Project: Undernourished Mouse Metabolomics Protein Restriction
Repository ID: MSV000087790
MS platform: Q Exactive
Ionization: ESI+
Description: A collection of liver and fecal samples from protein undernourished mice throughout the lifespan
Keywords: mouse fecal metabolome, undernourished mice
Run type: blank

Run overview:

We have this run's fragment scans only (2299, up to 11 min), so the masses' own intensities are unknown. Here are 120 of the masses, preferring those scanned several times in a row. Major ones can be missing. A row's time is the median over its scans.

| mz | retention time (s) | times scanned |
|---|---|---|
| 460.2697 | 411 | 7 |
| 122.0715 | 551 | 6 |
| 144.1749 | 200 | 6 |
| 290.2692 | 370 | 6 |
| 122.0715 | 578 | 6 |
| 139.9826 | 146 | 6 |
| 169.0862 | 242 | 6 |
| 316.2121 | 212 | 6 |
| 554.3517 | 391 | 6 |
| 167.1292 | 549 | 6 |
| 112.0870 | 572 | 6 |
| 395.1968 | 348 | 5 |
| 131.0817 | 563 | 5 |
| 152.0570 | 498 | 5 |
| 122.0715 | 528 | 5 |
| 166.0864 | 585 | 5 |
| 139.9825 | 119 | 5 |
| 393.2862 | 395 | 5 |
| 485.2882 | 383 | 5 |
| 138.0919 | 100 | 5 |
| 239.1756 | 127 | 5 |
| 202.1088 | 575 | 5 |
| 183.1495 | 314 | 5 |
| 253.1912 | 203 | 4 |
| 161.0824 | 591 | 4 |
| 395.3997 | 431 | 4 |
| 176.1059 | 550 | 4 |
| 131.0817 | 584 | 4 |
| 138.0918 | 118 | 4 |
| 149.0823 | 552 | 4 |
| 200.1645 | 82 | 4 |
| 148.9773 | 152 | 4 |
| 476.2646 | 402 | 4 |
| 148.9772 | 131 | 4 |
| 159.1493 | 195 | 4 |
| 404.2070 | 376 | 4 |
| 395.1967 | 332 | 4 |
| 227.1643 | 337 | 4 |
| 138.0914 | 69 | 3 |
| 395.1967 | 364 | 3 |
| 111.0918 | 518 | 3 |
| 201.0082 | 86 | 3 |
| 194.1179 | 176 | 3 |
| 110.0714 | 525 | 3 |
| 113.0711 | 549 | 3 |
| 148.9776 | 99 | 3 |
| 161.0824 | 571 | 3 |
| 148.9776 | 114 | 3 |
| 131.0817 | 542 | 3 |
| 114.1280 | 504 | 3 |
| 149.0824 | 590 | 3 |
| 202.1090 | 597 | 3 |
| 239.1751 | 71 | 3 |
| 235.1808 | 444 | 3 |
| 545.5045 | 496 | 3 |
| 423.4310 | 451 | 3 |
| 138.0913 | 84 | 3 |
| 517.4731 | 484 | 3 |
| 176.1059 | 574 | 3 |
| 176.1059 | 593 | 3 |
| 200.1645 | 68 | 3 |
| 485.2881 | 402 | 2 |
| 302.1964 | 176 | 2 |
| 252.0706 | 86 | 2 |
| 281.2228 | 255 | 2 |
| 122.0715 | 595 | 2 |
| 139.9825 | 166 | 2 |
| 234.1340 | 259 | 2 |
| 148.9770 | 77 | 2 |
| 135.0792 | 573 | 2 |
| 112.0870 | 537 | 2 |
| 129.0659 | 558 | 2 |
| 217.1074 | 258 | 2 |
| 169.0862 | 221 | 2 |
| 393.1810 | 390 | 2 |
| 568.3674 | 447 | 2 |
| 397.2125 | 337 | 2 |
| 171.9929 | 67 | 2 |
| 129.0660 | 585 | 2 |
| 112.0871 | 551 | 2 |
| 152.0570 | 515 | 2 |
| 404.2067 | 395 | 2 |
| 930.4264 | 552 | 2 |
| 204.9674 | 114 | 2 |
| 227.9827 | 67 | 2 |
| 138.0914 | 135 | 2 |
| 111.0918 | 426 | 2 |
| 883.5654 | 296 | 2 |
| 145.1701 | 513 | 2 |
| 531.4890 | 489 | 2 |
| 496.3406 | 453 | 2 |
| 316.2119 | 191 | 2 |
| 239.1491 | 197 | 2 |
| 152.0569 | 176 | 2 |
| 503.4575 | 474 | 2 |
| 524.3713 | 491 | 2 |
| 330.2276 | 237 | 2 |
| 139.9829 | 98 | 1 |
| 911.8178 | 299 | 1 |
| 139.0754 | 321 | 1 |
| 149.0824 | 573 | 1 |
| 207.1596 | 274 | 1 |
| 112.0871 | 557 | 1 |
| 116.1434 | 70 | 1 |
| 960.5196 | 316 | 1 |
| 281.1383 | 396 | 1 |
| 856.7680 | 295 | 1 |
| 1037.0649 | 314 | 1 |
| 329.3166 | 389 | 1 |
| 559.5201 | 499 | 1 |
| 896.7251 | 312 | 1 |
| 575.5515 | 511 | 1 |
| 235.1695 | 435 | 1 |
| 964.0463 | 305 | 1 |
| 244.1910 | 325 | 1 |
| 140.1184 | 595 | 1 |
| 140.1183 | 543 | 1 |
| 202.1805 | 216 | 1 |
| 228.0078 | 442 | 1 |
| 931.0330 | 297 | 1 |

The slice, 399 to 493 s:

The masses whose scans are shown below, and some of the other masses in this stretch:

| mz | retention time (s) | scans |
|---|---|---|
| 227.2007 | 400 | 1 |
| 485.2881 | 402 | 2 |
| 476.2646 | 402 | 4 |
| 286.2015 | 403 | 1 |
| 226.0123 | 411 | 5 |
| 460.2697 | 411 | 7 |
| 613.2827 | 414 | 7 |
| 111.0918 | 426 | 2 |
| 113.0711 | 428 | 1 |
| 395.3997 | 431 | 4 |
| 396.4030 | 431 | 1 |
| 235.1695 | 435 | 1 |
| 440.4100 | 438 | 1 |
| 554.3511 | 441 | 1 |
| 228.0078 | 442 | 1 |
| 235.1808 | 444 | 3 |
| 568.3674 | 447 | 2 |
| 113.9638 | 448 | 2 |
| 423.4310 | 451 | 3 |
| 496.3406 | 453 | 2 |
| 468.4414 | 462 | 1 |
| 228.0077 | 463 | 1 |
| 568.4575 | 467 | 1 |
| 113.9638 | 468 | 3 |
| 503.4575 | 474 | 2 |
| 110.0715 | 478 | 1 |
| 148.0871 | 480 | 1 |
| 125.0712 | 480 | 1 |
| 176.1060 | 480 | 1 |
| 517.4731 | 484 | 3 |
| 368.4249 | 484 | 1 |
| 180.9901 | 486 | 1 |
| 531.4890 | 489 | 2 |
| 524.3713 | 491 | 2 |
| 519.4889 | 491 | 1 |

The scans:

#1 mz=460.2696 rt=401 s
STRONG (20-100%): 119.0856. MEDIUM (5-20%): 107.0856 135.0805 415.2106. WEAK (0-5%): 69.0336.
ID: Best ion formula, uncertain: C26H38NO6+. A better scan would help confirm this. (p = 0.70).
Peak formulas, by exact mass: 415.2106 C24H31O6+ (loss of C2H7N) | 135.0805 C9H11O+ | 119.0856 C9H11+ | 107.0856 C8H11+ | 69.0336 C4H5O+

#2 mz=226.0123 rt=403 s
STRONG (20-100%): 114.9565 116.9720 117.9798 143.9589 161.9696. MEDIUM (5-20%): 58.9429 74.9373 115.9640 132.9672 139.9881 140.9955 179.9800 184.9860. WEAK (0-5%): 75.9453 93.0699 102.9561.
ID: Reads as inorganic or metal-containing ion. (p = 0.80)

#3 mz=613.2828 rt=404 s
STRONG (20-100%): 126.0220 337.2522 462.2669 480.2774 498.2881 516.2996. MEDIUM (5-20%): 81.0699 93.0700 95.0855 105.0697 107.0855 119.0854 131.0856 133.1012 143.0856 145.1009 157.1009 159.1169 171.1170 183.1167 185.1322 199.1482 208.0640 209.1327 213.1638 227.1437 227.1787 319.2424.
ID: Ion formula C26H49N2O10S2+; adduct and structure open.

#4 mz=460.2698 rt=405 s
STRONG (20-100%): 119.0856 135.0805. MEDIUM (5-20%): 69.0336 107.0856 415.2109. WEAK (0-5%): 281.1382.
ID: Best ion formula, uncertain: C26H38NO6+. A better scan would help confirm this. (p = 0.70).
Peak formulas, by exact mass: 415.2109 C24H31O6+ (loss of C2H7N) | 281.1382 C15H21O5+ | 135.0805 C9H11O+ | 119.0856 C9H11+ | 107.0856 C8H11+ | 69.0336 C4H5O+

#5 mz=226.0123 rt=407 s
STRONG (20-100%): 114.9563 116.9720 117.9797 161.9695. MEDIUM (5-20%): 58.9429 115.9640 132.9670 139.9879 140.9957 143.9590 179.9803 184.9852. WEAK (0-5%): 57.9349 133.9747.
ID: Reads as inorganic or metal-containing ion. (p = 0.80)

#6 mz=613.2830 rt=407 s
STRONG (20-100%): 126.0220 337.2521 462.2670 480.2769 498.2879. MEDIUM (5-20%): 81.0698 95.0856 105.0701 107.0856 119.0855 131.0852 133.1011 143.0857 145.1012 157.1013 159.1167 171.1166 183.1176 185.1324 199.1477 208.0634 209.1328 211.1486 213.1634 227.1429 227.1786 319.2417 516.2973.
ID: Ion formula C26H49N2O10S2+; adduct and structure open. (p = 0.97). Class: Steroids and steroid derivatives.
Peak formulas, by exact mass: 516.2973 C26H46NO7S+ (loss of H3NO3S) | 227.1786 C17H23+ | 227.1429 C16H19O+ | 213.1634 C16H21+ | 211.1486 C16H19+ | 208.0634 C7H14NO4S+ | 199.1477 C15H19+ | 185.1324 C14H17+ | 183.1176 C14H15+ | 171.1166 C13H15+ | 159.1167 C12H15+ | 157.1013 C12H13+ | 145.1012 C11H13+ | 143.0857 C11H11+ | 133.1011 C10H13+ | 131.0852 C10H11+ | 126.0220 C2H8NO3S+ | 119.0855 C9H11+ | 107.0856 C8H11+ | 105.0701 C8H9+ | 95.0856 C7H11+ | 81.0698 C6H9+

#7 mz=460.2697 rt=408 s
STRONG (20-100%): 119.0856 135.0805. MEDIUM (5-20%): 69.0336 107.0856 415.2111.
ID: Best ion formula, uncertain: C26H38NO6+. A better scan would help confirm this. (p = 0.70).
Peak formulas, by exact mass: 415.2111 C24H31O6+ (loss of C2H7N) | 135.0805 C9H11O+ | 119.0856 C9H11+ | 107.0856 C8H11+ | 69.0336 C4H5O+

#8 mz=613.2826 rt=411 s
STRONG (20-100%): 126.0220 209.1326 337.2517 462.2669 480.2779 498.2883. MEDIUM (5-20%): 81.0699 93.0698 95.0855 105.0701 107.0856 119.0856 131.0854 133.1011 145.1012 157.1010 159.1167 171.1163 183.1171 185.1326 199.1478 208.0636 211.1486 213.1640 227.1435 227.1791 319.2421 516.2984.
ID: Ion formula C26H49N2O10S2+; adduct and structure open. (p = 0.97). Class: Steroids and steroid derivatives.
Peak formulas, by exact mass: 516.2984 C26H46NO7S+ (loss of H3NO3S) | 227.1791 C17H23+ | 227.1435 C16H19O+ | 213.1640 C16H21+ | 211.1486 C16H19+ | 208.0636 C7H14NO4S+ | 199.1478 C15H19+ | 185.1326 C14H17+ | 183.1171 C14H15+ | 171.1163 C13H15+ | 159.1167 C12H15+ | 157.1010 C12H13+ | 145.1012 C11H13+ | 133.1011 C10H13+ | 131.0854 C10H11+ | 126.0220 C2H8NO3S+ | 119.0856 C9H11+ | 107.0856 C8H11+ | 105.0701 C8H9+ | 95.0855 C7H11+ | 93.0698 C7H9+ | 81.0699 C6H9+

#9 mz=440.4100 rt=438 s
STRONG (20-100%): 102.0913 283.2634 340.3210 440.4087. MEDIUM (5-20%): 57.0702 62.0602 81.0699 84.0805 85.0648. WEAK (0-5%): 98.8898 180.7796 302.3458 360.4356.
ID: C27H54NO3+; most likely C27H53NO3 as [M+H]+. No structure assigned. (p = 0.96).
Structure candidates for C27H53NO3 [M+H]+, most likely first: CCCCCCCCCCCCCCCC(=O)OCCN1C(C)(C)CC(O)CC1(C)C (in silico), p=20% | not listed, p=80%
Peak formulas, by exact mass: 440.4087 C27H54NO3+ precursor | 340.3210 C21H42NO2+ | 283.2634 C18H35O2+ | 102.0913 C5H12NO+ | 85.0648 C5H9O+ | 84.0805 C5H10N+ | 81.0699 C6H9+ | 62.0602 C2H8NO+ | 57.0702 C4H9+

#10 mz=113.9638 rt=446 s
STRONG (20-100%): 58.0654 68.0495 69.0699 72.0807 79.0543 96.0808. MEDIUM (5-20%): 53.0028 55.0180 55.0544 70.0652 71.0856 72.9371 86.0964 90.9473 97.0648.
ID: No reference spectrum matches. No confident formula.

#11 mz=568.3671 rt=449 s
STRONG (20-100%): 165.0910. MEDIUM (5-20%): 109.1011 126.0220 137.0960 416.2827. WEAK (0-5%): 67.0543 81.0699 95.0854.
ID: C31H54NO6S+; most likely C31H53NO6S as [M+H]+. No structure assigned. (p = 0.94). Class: Prenol lipids.
Structure candidates for C31H53NO6S [M+H]+, most likely first: Cc1c(C)c2c(c(C)c1O)CCC(C)(CCCC(C)CCCC(C)CCCC(C)C(=O)NCCS(=O)(=O)O)O2 (in silico), p=19% | not listed, p=81%
Peak formulas, by exact mass: 416.2827 C22H42NO4S+ | 165.0910 C10H13O2+ | 137.0960 C9H13O+ | 126.0220 C2H8NO3S+ | 109.1011 C8H13+ | 95.0854 C7H11+ | 81.0699 C6H9+ | 67.0543 C5H7+

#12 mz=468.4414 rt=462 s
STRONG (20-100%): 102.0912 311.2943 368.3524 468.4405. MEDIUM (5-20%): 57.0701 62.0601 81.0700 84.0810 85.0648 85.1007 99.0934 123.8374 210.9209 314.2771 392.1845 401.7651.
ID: [M+H]+ of C29H57NO3; a weak lead is CCCCCCCCCCCCCCCCCC(=O)OCCN1C(C)(C)CC(O)CC1(C)C or something close to it. (p = 0.68). Class: Fatty Acyls.
Peak formulas, by exact mass: 468.4405 C29H58NO3+ precursor | 368.3524 C23H46NO2+ | 311.2943 C20H39O2+ | 102.0912 C5H12NO+ | 85.1007 C6H13+ | 85.0648 C5H9O+ | 84.0810 C5H10N+ | 81.0700 C6H9+ | 62.0601 C2H8NO+ | 57.0701 C4H9+

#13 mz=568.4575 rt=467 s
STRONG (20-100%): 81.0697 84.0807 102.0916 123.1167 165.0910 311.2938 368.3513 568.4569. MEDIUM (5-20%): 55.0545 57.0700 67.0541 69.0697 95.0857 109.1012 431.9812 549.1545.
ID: Ion formula C33H62NO6+; adduct and structure open. (p = 0.99). Class: Fatty Acyls.
Peak formulas, by exact mass: 568.4569 C33H62NO6+ precursor | 368.3513 C23H46NO2+ | 311.2938 C20H39O2+ | 165.0910 C10H13O2+ | 123.1167 C9H15+ | 109.1012 C8H13+ | 102.0916 C5H12NO+ | 95.0857 C7H11+ | 84.0807 C5H10N+ | 81.0697 C6H9+ | 69.0697 C5H9+ | 67.0541 C5H7+ | 57.0700 C4H9+ | 55.0545 C4H7+

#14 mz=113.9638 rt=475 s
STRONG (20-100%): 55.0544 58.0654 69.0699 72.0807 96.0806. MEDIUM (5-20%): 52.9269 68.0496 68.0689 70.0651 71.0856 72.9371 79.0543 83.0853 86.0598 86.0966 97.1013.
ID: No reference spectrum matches. No confident formula.

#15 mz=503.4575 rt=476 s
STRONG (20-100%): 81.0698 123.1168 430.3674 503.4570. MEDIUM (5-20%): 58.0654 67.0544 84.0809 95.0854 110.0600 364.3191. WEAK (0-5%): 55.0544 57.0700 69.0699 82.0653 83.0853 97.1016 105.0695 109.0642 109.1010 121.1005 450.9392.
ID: Ion formula C32H59N2O2+; adduct and structure open. (p = 0.99).
Peak formulas, by exact mass: 503.4570 C32H59N2O2+ precursor | 430.3674 C28H48NO2+ (loss of C4H11N) | 123.1168 C9H15+ | 121.1005 C9H13+ | 110.0600 C6H8NO+ | 109.1010 C8H13+ | 109.0642 C7H9O+ | 105.0695 C8H9+ | 97.1016 C7H13+ | 95.0854 C7H11+ | 84.0809 C5H10N+ | 83.0853 C6H11+ | 82.0653 C5H8N+ | 81.0698 C6H9+ | 69.0699 C5H9+ | 67.0544 C5H7+ | 58.0654 C3H8N+ | 57.0700 C4H9+ | 55.0544 C4H7+

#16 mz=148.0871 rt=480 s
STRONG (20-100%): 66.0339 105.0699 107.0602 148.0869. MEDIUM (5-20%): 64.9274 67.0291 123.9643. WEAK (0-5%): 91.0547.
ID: Ion formula C8H10N3+; adduct and structure open.

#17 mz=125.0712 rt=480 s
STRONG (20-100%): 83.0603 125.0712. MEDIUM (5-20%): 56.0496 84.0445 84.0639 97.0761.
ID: C6H9N2O+; most likely C6H8N2O as [M+H]+. No structure assigned. (p = 0.78).
Peak formulas, by exact mass: 125.0712 C6H9N2O+ precursor | 97.0761 C5H9N2+ (loss of CO) | 84.0445 C4H6NO+ (loss of C2H3N) | 83.0603 C4H7N2+ (loss of C2H2O) | 56.0496 C3H6N+ (loss of C3H3NO)

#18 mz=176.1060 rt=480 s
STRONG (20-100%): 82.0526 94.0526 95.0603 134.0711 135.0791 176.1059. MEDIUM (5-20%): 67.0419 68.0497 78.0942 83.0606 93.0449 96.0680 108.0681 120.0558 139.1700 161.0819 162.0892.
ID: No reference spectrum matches. No confident formula. Fragments with one fitting formula: 134.0711 C7H8N3+, 120.0558 C6H6N3+, 68.0497 C4H6N+.

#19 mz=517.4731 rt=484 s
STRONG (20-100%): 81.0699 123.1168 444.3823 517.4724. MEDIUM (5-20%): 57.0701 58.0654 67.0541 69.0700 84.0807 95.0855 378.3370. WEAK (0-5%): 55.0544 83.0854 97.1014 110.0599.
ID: C33H61N2O2+; most likely C33H60N2O2 as [M+H]+. No structure assigned. A better scan would help confirm this. (p = 0.82).
Structure candidates for C33H60N2O2 [M+H]+, most likely first: CCCCCCCCCCCCCCCCCCC=CC1CC(=O)N(C2CC(C)(C)NC(C)(C)C2)C1=O (in silico), p=10% | not listed, p=90%
Peak formulas, by exact mass: 517.4724 C33H61N2O2+ precursor | 444.3823 C29H50NO2+ (loss of C4H11N) | 378.3370 C24H44NO2+ | 123.1168 C9H15+ | 110.0599 C6H8NO+ | 97.1014 C7H13+ | 95.0855 C7H11+ | 84.0807 C5H10N+ | 83.0854 C6H11+ | 81.0699 C6H9+ | 69.0700 C5H9+ | 67.0541 C5H7+ | 58.0654 C3H8N+ | 57.0701 C4H9+ | 55.0544 C4H7+

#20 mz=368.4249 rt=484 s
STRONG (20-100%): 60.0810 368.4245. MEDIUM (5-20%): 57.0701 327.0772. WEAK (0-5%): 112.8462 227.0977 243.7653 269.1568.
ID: Best ion formula, uncertain: C25H54N+. (p = 0.76). Class: Organonitrogen compounds.
Structure candidates for C25H54N [M]+, most likely first: docosyl(trimethyl)azanium, CCCCCCCCCCCCCCCCCCCCCC[N+](C)(C)C, p=19% | not listed, p=81%
Peak formulas, by exact mass: 368.4245 C25H54N+ precursor | 60.0810 C3H10N+ | 57.0701 C4H9+

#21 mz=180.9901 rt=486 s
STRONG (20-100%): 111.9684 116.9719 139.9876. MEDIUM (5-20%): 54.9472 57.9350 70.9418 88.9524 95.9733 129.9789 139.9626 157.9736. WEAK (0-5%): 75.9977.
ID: Reads as inorganic or metal-containing ion. (p = 0.80)

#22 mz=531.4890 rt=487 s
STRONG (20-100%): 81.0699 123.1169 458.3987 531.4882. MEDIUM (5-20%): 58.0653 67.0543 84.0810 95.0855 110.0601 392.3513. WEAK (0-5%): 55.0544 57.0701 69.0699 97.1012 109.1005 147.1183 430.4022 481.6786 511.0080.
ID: C34H63N2O2+; most likely C34H62N2O2 as [M+H]+. No structure assigned. (p = 0.80).
Peak formulas, by exact mass: 531.4882 C34H63N2O2+ precursor | 458.3987 C30H52NO2+ (loss of C4H11N) | 392.3513 C25H46NO2+ | 123.1169 C9H15+ | 110.0601 C6H8NO+ | 109.1005 C8H13+ | 97.1012 C7H13+ | 95.0855 C7H11+ | 84.0810 C5H10N+ | 81.0699 C6H9+ | 69.0699 C5H9+ | 67.0543 C5H7+ | 58.0653 C3H8N+ | 57.0701 C4H9+ | 55.0544 C4H7+

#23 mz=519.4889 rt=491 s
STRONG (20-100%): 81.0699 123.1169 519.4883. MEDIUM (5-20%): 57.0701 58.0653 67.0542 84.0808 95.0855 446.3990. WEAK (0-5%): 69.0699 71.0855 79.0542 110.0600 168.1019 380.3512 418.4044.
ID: C33H63N2O2+; most likely C33H62N2O2 as [M+H]+. No structure assigned. (p = 0.91).
Structure candidates for C33H62N2O2 [M+H]+, most likely first: CCCCCCCCCCCCCCCCCCCCC1CC(=O)N(C2CC(C)(C)NC(C)(C)C2)C1=O (in silico), p=19% | CCCCCCCCCCC1(CCCCCCCCCC)CC(=O)N(C2CC(C)(C)NC(C)(C)C2)C1=O, p=5% | not listed, p=76%
Peak formulas, by exact mass: 519.4883 C33H63N2O2+ precursor | 446.3990 C29H52NO2+ (loss of C4H11N) | 418.4044 C28H52NO+ | 380.3512 C24H46NO2+ | 168.1019 C9H14NO2+ | 123.1169 C9H15+ | 110.0600 C6H8NO+ | 95.0855 C7H11+ | 84.0808 C5H10N+ | 81.0699 C6H9+ | 79.0542 C6H7+ | 71.0855 C5H11+ | 69.0699 C5H9+ | 67.0542 C5H7+ | 58.0653 C3H8N+ | 57.0701 C4H9+

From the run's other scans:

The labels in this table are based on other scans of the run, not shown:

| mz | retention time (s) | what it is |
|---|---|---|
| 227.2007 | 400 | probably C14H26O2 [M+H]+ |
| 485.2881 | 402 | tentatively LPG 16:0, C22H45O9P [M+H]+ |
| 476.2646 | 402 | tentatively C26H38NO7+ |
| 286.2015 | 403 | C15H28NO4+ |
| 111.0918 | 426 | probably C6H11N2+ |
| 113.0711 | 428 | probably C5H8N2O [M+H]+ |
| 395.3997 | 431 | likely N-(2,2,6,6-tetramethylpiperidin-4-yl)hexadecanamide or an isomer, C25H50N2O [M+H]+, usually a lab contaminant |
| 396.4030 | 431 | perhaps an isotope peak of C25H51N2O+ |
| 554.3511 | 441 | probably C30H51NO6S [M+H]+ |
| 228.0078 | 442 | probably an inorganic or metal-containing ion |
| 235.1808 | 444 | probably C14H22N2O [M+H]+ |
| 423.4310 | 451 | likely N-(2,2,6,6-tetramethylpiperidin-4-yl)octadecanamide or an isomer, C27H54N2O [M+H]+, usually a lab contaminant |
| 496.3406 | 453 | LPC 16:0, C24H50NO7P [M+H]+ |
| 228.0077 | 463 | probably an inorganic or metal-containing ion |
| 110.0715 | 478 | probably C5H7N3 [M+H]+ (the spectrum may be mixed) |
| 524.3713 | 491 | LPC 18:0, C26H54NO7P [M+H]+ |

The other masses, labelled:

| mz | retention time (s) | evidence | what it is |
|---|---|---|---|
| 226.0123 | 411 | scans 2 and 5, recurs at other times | probably an inorganic or metal-containing ion (perhaps background, or a peak's tail) |
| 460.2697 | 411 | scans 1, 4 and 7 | tentatively C26H38NO6+ |
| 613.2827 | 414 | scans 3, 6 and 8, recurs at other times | probably C26H49N2O10S2+ (perhaps background, or a peak's tail) |
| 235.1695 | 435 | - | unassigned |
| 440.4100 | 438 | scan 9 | probably C27H53NO3 [M+H]+ |
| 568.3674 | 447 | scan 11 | probably C31H53NO6S [M+H]+ |
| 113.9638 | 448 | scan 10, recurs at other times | unassigned (perhaps background, or a peak's tail) |
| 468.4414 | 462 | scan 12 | tentatively CCCCCCCCCCCCCCCCCC(=O)OCCN1C(C)(C)CC(O)CC1(C)C or an isomer, C29H57NO3 [M+H]+, usually a lab contaminant |
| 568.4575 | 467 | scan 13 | C33H62NO6+ |
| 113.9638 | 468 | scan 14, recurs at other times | unassigned (perhaps background, or a peak's tail) |
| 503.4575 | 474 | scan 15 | C32H59N2O2+ |
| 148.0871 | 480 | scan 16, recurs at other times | probably C8H10N3+ (perhaps background, or a peak's tail) |
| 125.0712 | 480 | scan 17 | probably C6H8N2O [M+H]+ |
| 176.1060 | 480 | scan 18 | unassigned |
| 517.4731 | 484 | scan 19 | probably C33H60N2O2 [M+H]+ |
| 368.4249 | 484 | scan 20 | tentatively C25H54N+ |
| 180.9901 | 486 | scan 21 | probably an inorganic or metal-containing ion |
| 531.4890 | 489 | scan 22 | probably C34H62N2O2 [M+H]+ |
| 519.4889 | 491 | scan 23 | probably C33H62N2O2 [M+H]+ |